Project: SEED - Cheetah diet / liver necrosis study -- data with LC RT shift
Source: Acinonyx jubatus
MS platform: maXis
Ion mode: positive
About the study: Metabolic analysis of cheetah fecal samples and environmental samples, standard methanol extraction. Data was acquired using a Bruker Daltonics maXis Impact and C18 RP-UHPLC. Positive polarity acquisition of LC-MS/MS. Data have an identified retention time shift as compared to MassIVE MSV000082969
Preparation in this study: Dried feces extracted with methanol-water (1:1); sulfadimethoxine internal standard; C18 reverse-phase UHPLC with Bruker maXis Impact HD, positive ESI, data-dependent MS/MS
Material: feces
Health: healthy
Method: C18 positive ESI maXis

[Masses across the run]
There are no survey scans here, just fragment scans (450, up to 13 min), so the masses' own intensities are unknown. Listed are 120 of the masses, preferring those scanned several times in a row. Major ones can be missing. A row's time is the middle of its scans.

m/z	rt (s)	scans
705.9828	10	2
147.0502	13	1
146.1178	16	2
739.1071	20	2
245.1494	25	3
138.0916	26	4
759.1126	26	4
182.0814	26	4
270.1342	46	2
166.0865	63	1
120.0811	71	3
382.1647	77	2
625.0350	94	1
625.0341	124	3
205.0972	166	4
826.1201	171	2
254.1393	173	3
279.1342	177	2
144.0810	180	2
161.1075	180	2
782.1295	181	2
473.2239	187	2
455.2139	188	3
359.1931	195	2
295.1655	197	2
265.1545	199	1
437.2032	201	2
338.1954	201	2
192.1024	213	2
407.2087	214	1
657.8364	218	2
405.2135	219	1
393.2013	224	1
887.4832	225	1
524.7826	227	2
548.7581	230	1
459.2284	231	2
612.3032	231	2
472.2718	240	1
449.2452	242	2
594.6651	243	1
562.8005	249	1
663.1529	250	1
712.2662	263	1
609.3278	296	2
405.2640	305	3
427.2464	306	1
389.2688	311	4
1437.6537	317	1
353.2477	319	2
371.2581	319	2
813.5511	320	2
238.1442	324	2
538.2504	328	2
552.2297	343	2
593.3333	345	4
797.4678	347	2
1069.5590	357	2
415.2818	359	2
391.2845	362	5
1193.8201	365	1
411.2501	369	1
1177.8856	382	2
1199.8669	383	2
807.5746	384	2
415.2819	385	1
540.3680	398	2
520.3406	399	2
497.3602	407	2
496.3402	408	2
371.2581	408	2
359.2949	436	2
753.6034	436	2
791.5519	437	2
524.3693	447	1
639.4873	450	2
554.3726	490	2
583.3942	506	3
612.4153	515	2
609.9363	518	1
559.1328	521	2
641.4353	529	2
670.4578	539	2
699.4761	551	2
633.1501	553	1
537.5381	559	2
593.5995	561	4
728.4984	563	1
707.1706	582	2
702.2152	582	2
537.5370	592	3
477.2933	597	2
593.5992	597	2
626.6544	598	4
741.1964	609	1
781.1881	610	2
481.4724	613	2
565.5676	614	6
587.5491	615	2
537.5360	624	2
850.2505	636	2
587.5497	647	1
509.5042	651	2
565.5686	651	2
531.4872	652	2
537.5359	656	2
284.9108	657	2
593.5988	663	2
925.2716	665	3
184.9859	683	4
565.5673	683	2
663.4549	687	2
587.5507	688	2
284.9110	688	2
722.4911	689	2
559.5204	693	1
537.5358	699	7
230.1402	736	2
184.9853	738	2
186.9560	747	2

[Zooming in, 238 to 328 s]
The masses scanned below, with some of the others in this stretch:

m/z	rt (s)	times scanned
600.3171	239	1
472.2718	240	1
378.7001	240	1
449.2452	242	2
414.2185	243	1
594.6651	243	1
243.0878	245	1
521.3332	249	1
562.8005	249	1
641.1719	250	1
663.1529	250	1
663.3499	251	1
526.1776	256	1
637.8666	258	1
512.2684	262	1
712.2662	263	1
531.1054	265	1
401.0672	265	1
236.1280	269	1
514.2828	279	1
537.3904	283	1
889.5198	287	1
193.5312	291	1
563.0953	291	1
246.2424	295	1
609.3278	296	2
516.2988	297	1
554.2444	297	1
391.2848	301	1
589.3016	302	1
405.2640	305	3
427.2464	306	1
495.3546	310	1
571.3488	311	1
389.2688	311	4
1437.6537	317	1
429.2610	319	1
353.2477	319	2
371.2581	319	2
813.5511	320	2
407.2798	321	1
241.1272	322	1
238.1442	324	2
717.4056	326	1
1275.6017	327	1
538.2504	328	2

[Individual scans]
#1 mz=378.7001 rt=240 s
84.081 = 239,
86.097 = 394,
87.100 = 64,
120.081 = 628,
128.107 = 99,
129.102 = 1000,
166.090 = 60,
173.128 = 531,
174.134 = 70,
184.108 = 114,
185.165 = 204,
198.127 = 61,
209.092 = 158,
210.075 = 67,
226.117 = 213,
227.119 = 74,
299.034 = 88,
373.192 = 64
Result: Small ions: 129.102 C6H13N2O+, 128.107 C7H14NO+, 120.081 C8H10N+, 86.097 C5H12N+, 84.081 C5H10N+. Commonly read as 120.081 (phenylalanine immonium), 86.097 (leucine or isoleucine immonium), 84.081 (lysine or pipecolate immonium), though other structures fit.

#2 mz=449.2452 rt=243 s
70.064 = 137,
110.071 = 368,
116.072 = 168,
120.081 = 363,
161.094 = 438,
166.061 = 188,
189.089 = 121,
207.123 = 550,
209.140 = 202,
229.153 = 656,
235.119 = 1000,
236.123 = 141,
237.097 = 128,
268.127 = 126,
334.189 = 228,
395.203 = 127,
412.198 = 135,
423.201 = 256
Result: Probably not a sample metabolite as such: magnesium adduct ion, MgC17H37N4O8+. Confidence 0.81.

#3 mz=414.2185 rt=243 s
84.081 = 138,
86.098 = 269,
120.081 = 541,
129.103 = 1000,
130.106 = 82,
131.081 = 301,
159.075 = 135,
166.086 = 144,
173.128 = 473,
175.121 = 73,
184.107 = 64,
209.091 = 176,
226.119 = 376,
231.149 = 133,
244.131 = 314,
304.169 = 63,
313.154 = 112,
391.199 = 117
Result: Small ions: 131.081 C5H11N2O2+, 129.103 C6H13N2O+, 120.081 C8H10N+, 84.081 C5H10N+. Commonly read as 120.081 (phenylalanine immonium), though other structures fit.

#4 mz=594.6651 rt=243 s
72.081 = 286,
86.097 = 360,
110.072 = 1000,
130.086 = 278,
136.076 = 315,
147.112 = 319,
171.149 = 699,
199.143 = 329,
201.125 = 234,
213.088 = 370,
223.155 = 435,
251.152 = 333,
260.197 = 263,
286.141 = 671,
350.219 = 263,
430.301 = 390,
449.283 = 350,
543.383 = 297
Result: Small ions: 136.076 C8H10NO+, 130.086 C6H12NO2+, 86.097 C5H12N+, 72.081 C4H10N+. Commonly read as 136.076 (tyrosine immonium), 86.097 (leucine or isoleucine immonium), though other structures fit.

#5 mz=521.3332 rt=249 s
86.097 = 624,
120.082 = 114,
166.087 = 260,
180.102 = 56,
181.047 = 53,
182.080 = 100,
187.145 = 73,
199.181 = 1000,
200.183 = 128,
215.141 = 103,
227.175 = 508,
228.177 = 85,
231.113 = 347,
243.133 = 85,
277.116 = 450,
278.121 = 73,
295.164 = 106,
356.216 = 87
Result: C27H45N4O6+; most likely C27H44N4O6 as [M+H]+. No structure assigned. This scan alone may not settle the call. Confidence 0.92.
Annotated peaks: 231.113: C13H15N2O2+ | 227.175: C12H23N2O2+ | 215.141: C13H17N3+• | 199.181: C11H23N2O+ | 187.145: C9H19N2O2+ | 182.080: C7H10N4O2+• | 181.047: C4H9N2O6+ | 180.102: C10H14NO2+ | 166.087: C9H12NO2+ | 120.082: C8H10N+ | 86.097: C5H12N+

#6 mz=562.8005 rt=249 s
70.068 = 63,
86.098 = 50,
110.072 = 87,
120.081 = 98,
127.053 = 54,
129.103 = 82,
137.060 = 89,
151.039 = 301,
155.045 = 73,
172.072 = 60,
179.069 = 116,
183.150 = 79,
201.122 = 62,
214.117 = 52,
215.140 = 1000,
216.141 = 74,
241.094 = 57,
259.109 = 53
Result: Small ions: 155.045 C6H7N2O3+, 120.081 C8H10N+.

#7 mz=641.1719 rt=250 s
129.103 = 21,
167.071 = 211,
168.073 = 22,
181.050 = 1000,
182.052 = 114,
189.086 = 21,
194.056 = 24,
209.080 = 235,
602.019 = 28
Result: Ion formula probably C28H33O17+. This ion alone may not settle the call. Confidence 0.71.
Annotated peaks: 209.080: C11H13O4+ | 181.050: C9H9O4+ | 167.071: C9H11O3+

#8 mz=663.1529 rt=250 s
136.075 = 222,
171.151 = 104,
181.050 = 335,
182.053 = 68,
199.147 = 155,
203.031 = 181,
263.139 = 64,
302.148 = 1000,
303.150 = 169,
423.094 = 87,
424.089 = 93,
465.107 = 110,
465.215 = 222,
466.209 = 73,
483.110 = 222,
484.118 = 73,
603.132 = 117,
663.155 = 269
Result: C28H32NaO17+; most likely C28H32O17 as [M+Na]+. No structure assigned. This scan alone may not settle the call. Confidence 0.90.
Annotated peaks: 663.155: precursor | 603.132: C26H28NaO15+ | 483.110: C19H24NaO13+ | 423.094: C19H19O11+ | 302.148: C16H23NaO4+• | 203.031: C9H8NaO4+ | 181.050: C9H9O4+

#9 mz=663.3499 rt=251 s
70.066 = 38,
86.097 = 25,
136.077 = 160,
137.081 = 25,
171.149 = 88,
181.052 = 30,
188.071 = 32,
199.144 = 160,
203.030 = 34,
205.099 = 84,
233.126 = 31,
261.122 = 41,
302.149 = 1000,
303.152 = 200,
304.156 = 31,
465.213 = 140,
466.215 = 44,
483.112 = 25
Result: [M+H]+ of C35H46N6O7; probably Tynorphin, CC(C)C(N)C(=O)NC(C(=O)NC(Cc1ccc(O)cc1)C(=O)N1CCCC1C(=O)NC(Cc1c[nH]c2ccccc12)C(=O)O)C(C)C or a near isomer. Confidence 0.75. Likely class: Polypeptides.
Annotated peaks: 465.213: C25H29N4O5+ | 302.149: C16H20N3O3+ | 199.144: C10H19N2O2+ | 171.149: C9H19N2O+

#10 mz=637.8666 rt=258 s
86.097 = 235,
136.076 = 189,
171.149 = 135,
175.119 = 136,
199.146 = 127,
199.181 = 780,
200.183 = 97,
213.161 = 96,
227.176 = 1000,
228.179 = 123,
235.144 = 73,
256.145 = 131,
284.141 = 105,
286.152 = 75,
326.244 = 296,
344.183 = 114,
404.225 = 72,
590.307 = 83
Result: Small ions: 136.076 C8H10NO+, 86.097 C5H12N+. Commonly read as 136.076 (tyrosine immonium), 86.097 (leucine or isoleucine immonium), though other structures fit.

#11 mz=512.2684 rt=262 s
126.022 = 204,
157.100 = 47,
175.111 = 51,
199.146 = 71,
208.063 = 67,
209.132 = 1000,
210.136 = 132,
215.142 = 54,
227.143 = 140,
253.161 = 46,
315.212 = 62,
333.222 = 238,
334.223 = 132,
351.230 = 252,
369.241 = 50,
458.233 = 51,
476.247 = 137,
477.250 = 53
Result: C26H42NO7S+; most likely C26H41NO7S as [M+H]+. No structure assigned. Confidence 0.76. Likely class: Steroids and steroid derivatives.
Annotated peaks: 476.247: C26H38NO5S+ | 369.241: C24H33O3+ | 334.223: C16H32NO6+ | 333.222: C24H29O+ | 227.143: C16H19O+ | 209.132: C16H17+ | 175.111: C12H15O+ | 126.022: C2H8NO3S+
Candidates for C26H41NO7S [M+H]+, with the chance of each: CC(CCC(=O)NCCS(=O)(=O)O)C1CCC2C3C(O)CC4=CC(=O)CCC4(C)C3CC(O)C12C (in silico), p=11% | other, p=89%

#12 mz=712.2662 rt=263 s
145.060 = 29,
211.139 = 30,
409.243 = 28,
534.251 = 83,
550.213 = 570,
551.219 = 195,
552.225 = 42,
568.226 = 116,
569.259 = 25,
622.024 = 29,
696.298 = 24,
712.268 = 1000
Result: Mass differences fit C6H10O5 to 550.213. Small ions: 145.060 C5H9N2O3+. Tentative formulas, best first: C37H43N3NaO8S+ 0.19.

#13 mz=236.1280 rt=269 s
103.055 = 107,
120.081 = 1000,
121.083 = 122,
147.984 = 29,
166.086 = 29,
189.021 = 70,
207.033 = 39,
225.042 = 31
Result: Probably not a sample metabolite as such: calcium adduct ion, CaC8H21N4Na+. This scan alone may not settle the call. Confidence 0.80.

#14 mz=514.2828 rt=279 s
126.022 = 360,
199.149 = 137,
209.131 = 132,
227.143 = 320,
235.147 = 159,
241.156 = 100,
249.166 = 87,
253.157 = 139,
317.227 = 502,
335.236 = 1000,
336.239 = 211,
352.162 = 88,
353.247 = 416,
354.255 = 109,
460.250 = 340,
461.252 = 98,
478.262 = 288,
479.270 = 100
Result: Ion formula C26H44NO7S+; adduct and structure open. Confidence 1.00. Likely class: Steroids and steroid derivatives.
Annotated peaks: 478.262: C26H40NO5S+ | 460.250: C23H40O7S+• | 354.255: C24H34O2+• | 353.247: C24H33O2+ | 317.227: C24H29+ | 249.166: C16H25S+ | 227.143: C16H19O+ | 199.149: C15H19+ | 126.022: C2H8NO3S+

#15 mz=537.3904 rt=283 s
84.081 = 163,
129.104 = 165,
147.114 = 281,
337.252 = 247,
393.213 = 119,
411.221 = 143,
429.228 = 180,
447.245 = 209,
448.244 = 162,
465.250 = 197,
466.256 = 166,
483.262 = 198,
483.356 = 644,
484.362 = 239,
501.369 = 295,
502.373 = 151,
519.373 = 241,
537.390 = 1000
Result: C30H53N2O6+; most likely C30H52N2O6 as [M+H]+. No structure assigned.

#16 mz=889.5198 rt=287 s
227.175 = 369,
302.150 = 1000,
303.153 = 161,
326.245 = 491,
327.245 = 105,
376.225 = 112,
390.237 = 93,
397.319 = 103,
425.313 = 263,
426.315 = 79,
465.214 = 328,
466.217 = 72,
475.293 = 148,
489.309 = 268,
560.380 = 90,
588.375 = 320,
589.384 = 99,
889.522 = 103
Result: [M+H]+ of C47H68N8O9; a weak lead is CC(C)CC(N)C(=O)NC(CC(C)C)C(=O)NC(C(=O)NC(C(=O)NC(Cc1ccc(O)cc1)C(=O)N1CCCC1C(=O)NC(Cc1c[nH]c2ccccc12)C(=O)O)C(C)C)C(C)C or something close to it. Confidence 0.67. Likely class: Polypeptides.
Annotated peaks: 889.522: precursor | 588.375: C31H50N5O6+ | 397.319: C21H41N4O3+ | 326.245: C17H32N3O3+ | 302.150: C16H20N3O3+ | 227.175: C12H23N2O2+

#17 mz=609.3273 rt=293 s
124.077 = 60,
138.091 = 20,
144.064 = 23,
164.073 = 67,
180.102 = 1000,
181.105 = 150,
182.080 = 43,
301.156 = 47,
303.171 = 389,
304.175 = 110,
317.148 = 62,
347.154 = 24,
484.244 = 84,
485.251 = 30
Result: C33H45N4O7+; most likely C33H44N4O7 as [M+H]+. No structure assigned. Confidence 0.87. Likely class: Tetrapyrroles and derivatives.
Annotated peaks: 484.244: C26H34N3O6+ | 303.171: C17H23N2O3+ | 180.102: C10H14NO2+ | 124.077: C7H10NO+

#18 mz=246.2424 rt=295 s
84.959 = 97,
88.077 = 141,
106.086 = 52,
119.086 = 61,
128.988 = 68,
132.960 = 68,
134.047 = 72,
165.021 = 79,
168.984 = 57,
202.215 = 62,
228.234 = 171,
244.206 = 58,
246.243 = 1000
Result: Ion formula C14H32NO2+; adduct and structure open. This scan alone may not settle the call.

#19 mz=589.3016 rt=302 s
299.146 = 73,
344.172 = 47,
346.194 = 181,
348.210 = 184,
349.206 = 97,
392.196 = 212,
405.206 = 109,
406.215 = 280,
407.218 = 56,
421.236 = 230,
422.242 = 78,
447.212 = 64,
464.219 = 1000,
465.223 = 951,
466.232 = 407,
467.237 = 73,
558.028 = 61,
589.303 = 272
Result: C33H41N4O6+; most likely C33H40N4O6 as [M+H]+. No structure assigned. Confidence 0.87. Likely class: Tetrapyrroles and derivatives.
Annotated peaks: 589.303: precursor | 464.219: C26H30N3O5+ | 421.236: C25H31N3O3+• | 405.206: C26H29O4+ | 392.196: C23H26N3O3+ | 348.210: C24H28O2+• | 346.194: C24H26O2+•
Candidates for C33H40N4O6 [M+H]+, with the chance of each: CC=C1C(=CC2=NC(=Cc3[nH]c(CC4NC(=O)C(CC)=C4C)c(C)c3CCC(=O)O)C(CCC(=O)O)=C2C)NC(=O)C1C (in silico), p=13% | other, p=87%

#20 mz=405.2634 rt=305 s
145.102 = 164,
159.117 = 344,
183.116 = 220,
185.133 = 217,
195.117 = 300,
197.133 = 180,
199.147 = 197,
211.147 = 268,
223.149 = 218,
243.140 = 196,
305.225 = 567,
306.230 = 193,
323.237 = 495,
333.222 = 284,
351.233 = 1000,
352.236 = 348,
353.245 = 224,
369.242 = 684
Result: Neutral formula C24H36O5 ([M+H]+); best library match 3a-7,12-diketo-cholanic-acid, SMILES CC(CCC(=O)O)C1CCC2C3C(=O)CC4CC(O)CCC4(C)C3CC(=O)C12C. Class: Lipids and lipid-like molecules / Steroids and steroid derivatives.
Annotated peaks: 369.242: C24H33O3+ | 351.233: C24H31O2+ | 333.222: C24H29O+ | 323.237: C23H31O+ | 197.133: C15H17+ | 195.117: C15H15+ | 185.133: C14H17+ | 183.116: C14H15+ | 159.117: C12H15+

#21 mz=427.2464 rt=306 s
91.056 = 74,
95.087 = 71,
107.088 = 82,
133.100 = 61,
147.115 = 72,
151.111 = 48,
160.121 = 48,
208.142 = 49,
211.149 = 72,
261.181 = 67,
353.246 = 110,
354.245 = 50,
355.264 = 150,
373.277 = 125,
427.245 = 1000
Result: Elutes with scan 20, and the two masses fit one molecule, C24H36O5, as [M+H]+ there and [M+Na]+ here. The ion is then C24H36NaO5+.

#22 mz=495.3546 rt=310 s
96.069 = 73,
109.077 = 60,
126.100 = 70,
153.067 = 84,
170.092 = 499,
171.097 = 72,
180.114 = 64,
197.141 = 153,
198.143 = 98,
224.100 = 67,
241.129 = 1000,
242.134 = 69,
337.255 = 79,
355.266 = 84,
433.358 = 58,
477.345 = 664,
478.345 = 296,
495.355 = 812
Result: Ion formula probably C26H47N4O5+. This scan alone may not settle the call. Confidence 0.73.
Annotated peaks: 495.355: precursor | 477.345: C26H45N4O4+ | 241.129: C10H17N4O3+ | 180.114: C9H14N3O+ | 170.092: C7H12N3O2+ | 109.077: C6H9N2+
Candidates for C26H46N4O5 [M+H]+, with the chance of each: Cn1cncc1CC(NC(=O)CCNC(=O)CCCCCCCCCCCCCCCO)C(=O)O (in silico), p=6% | CCCCCCCCCCCCCC(O)CC(=O)NCCC(=O)NC(Cc1cncn1C)C(=O)O (in silico), p=5% | other, p=89%

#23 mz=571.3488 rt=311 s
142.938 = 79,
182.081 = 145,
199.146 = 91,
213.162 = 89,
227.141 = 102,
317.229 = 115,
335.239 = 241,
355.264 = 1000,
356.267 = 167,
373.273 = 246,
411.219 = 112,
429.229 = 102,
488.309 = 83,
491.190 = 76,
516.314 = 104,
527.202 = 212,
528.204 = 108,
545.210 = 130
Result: C30H51O10+; most likely C30H50O10 as [M+H]+. No structure assigned. Much of the strong signal is not assigned to this ion.

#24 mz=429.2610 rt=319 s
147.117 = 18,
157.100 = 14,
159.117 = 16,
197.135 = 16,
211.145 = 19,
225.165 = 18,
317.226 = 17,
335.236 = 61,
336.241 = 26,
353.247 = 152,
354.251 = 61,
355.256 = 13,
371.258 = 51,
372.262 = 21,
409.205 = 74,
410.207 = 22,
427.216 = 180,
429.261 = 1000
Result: Ion formula C24H38NaO5+; adduct and structure open. This scan alone may not settle the call.

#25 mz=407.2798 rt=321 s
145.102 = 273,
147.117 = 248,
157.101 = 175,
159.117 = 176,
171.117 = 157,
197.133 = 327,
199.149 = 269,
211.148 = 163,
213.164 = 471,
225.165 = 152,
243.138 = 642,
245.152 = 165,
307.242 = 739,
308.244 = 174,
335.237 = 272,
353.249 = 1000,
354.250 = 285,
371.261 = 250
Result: Level 2: 3-alpha-7-beta-12-keto | C24H38O5 | [M+H]+ | CC(CCC(=O)O)C1CCC2C3C(O)CC4CC(O)CCC4(C)C3CC(=O)C12C Stereochemistry is not determined. Compound class: Lipids and lipid-like molecules / Steroids and steroid derivatives.
Annotated peaks: 353.249: C24H33O2+ | 335.237: C24H31O+ | 307.242: C23H31+ | 213.164: C16H21+ | 211.148: C16H19+ | 199.149: C15H19+ | 197.133: C15H17+ | 171.117: C13H15+ | 159.117: C12H15+ | 157.101: C12H13+ | 147.117: C11H15+ | 145.102: C11H13+

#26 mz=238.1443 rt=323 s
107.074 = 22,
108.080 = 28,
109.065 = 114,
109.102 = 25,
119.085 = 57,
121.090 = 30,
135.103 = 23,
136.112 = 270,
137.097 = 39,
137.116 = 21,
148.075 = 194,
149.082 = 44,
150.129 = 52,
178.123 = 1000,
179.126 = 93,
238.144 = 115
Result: C13H20NO3+; most likely C13H19NO3 as [M+H]+. No structure assigned. Confidence 0.86.
Annotated peaks: 238.144: precursor | 178.123: C11H16NO+ | 150.129: C10H16N+ | 148.075: C9H10NO+ | 136.112: C9H14N+ | 119.085: C9H11+ | 109.065: C7H9O+

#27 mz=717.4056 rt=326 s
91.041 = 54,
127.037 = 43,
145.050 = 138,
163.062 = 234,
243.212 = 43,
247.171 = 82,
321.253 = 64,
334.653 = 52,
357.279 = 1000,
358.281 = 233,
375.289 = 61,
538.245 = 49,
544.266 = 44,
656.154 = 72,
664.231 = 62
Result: Ion formula probably C36H61O14+. This ion alone may not settle the call. Confidence 0.57.
Annotated peaks: 375.289: C24H39O3+ | 357.279: C24H37O2+ | 145.050: C6H9O4+

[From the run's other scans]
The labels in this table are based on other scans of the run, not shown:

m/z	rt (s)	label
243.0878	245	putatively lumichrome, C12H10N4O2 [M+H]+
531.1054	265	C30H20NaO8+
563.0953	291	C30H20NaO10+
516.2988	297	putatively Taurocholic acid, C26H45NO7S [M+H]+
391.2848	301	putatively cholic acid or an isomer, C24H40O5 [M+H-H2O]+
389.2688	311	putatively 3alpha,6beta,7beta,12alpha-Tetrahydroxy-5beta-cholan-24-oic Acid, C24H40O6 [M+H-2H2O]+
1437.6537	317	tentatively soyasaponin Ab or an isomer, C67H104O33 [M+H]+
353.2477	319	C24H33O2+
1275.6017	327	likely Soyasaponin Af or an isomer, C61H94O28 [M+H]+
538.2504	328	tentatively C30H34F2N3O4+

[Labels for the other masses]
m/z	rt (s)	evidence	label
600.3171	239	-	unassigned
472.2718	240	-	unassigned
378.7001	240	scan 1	unassigned
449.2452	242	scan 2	probably a magnesium adduct ion
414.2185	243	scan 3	unassigned
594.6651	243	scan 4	unassigned
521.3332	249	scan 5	probably C27H44N4O6 [M+H]+
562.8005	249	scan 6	unassigned
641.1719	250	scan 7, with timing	probably [M+H]+ of the molecule that gives 663.1529 (C28H32O17)
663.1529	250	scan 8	probably C28H32O17 [M+Na]+
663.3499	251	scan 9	likely Tynorphin or an isomer, C35H46N6O7 [M+H]+
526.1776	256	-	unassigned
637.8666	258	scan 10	unassigned
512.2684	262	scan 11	probably C26H41NO7S [M+H]+
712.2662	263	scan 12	unassigned
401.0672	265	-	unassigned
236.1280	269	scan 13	probably a calcium adduct ion
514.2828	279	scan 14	C26H44NO7S+
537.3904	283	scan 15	probably C30H52N2O6 [M+H]+
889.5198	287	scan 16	tentatively CC(C)CC(N)C(=O)NC(CC(C)C)C(=O)NC(C(=O)NC(C(=O)NC(Cc1ccc(O)cc1)C(=O)N1CCCC1C(=O)NC(Cc1c[nH]c2ccccc12)C(=O)O)C(C)C)C(C)C or an isomer, C47H68N8O9 [M+H]+
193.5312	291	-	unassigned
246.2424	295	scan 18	probably C14H32NO2+
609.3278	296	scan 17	probably C33H44N4O7 [M+H]+
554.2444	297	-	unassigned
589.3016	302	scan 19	probably C33H40N4O6 [M+H]+
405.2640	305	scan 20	putatively 3a-7,12-diketo-cholanic-acid, C24H36O5 [M+H]+
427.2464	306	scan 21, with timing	probably [M+Na]+ of the molecule that gives 405.2640 (putatively 3a-7,12-diketo-cholanic-acid)
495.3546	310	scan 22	tentatively C26H47N4O5+
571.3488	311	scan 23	probably C30H50O10 [M+H]+ (the spectrum may be mixed)
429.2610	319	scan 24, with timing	probably [M+Na]+ of the molecule that gives 407.2798 (putatively 3-alpha-7-beta-12-keto)
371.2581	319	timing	probably [M+H-2H2O]+ of the molecule that gives 407.2798 (putatively 3-alpha-7-beta-12-keto)
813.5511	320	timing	probably [2M+H]+ of the molecule that gives 407.2798 (putatively 3-alpha-7-beta-12-keto)
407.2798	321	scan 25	putatively 3-alpha-7-beta-12-keto, C24H38O5 [M+H]+
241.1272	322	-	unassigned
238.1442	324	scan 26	probably C13H19NO3 [M+H]+
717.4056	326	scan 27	tentatively C36H61O14+

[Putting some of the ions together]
- At 250 s, 2 masses probably come from one molecule, C28H32O17: 663.1529 [M+Na]+ and 641.1719 [M+H]+.
- At 305 s, 2 masses probably come from one molecule, putatively 3a-7,12-diketo-cholanic-acid (C24H36O5): 405.2640 [M+H]+ and 427.2464 [M+Na]+.
- At 321 s, 4 masses probably come from one molecule, putatively 3-alpha-7-beta-12-keto (C24H38O5): 407.2798 [M+H]+, 429.2610 [M+Na]+, 371.2581 [M+H-2H2O]+ and 813.5511 [2M+H]+.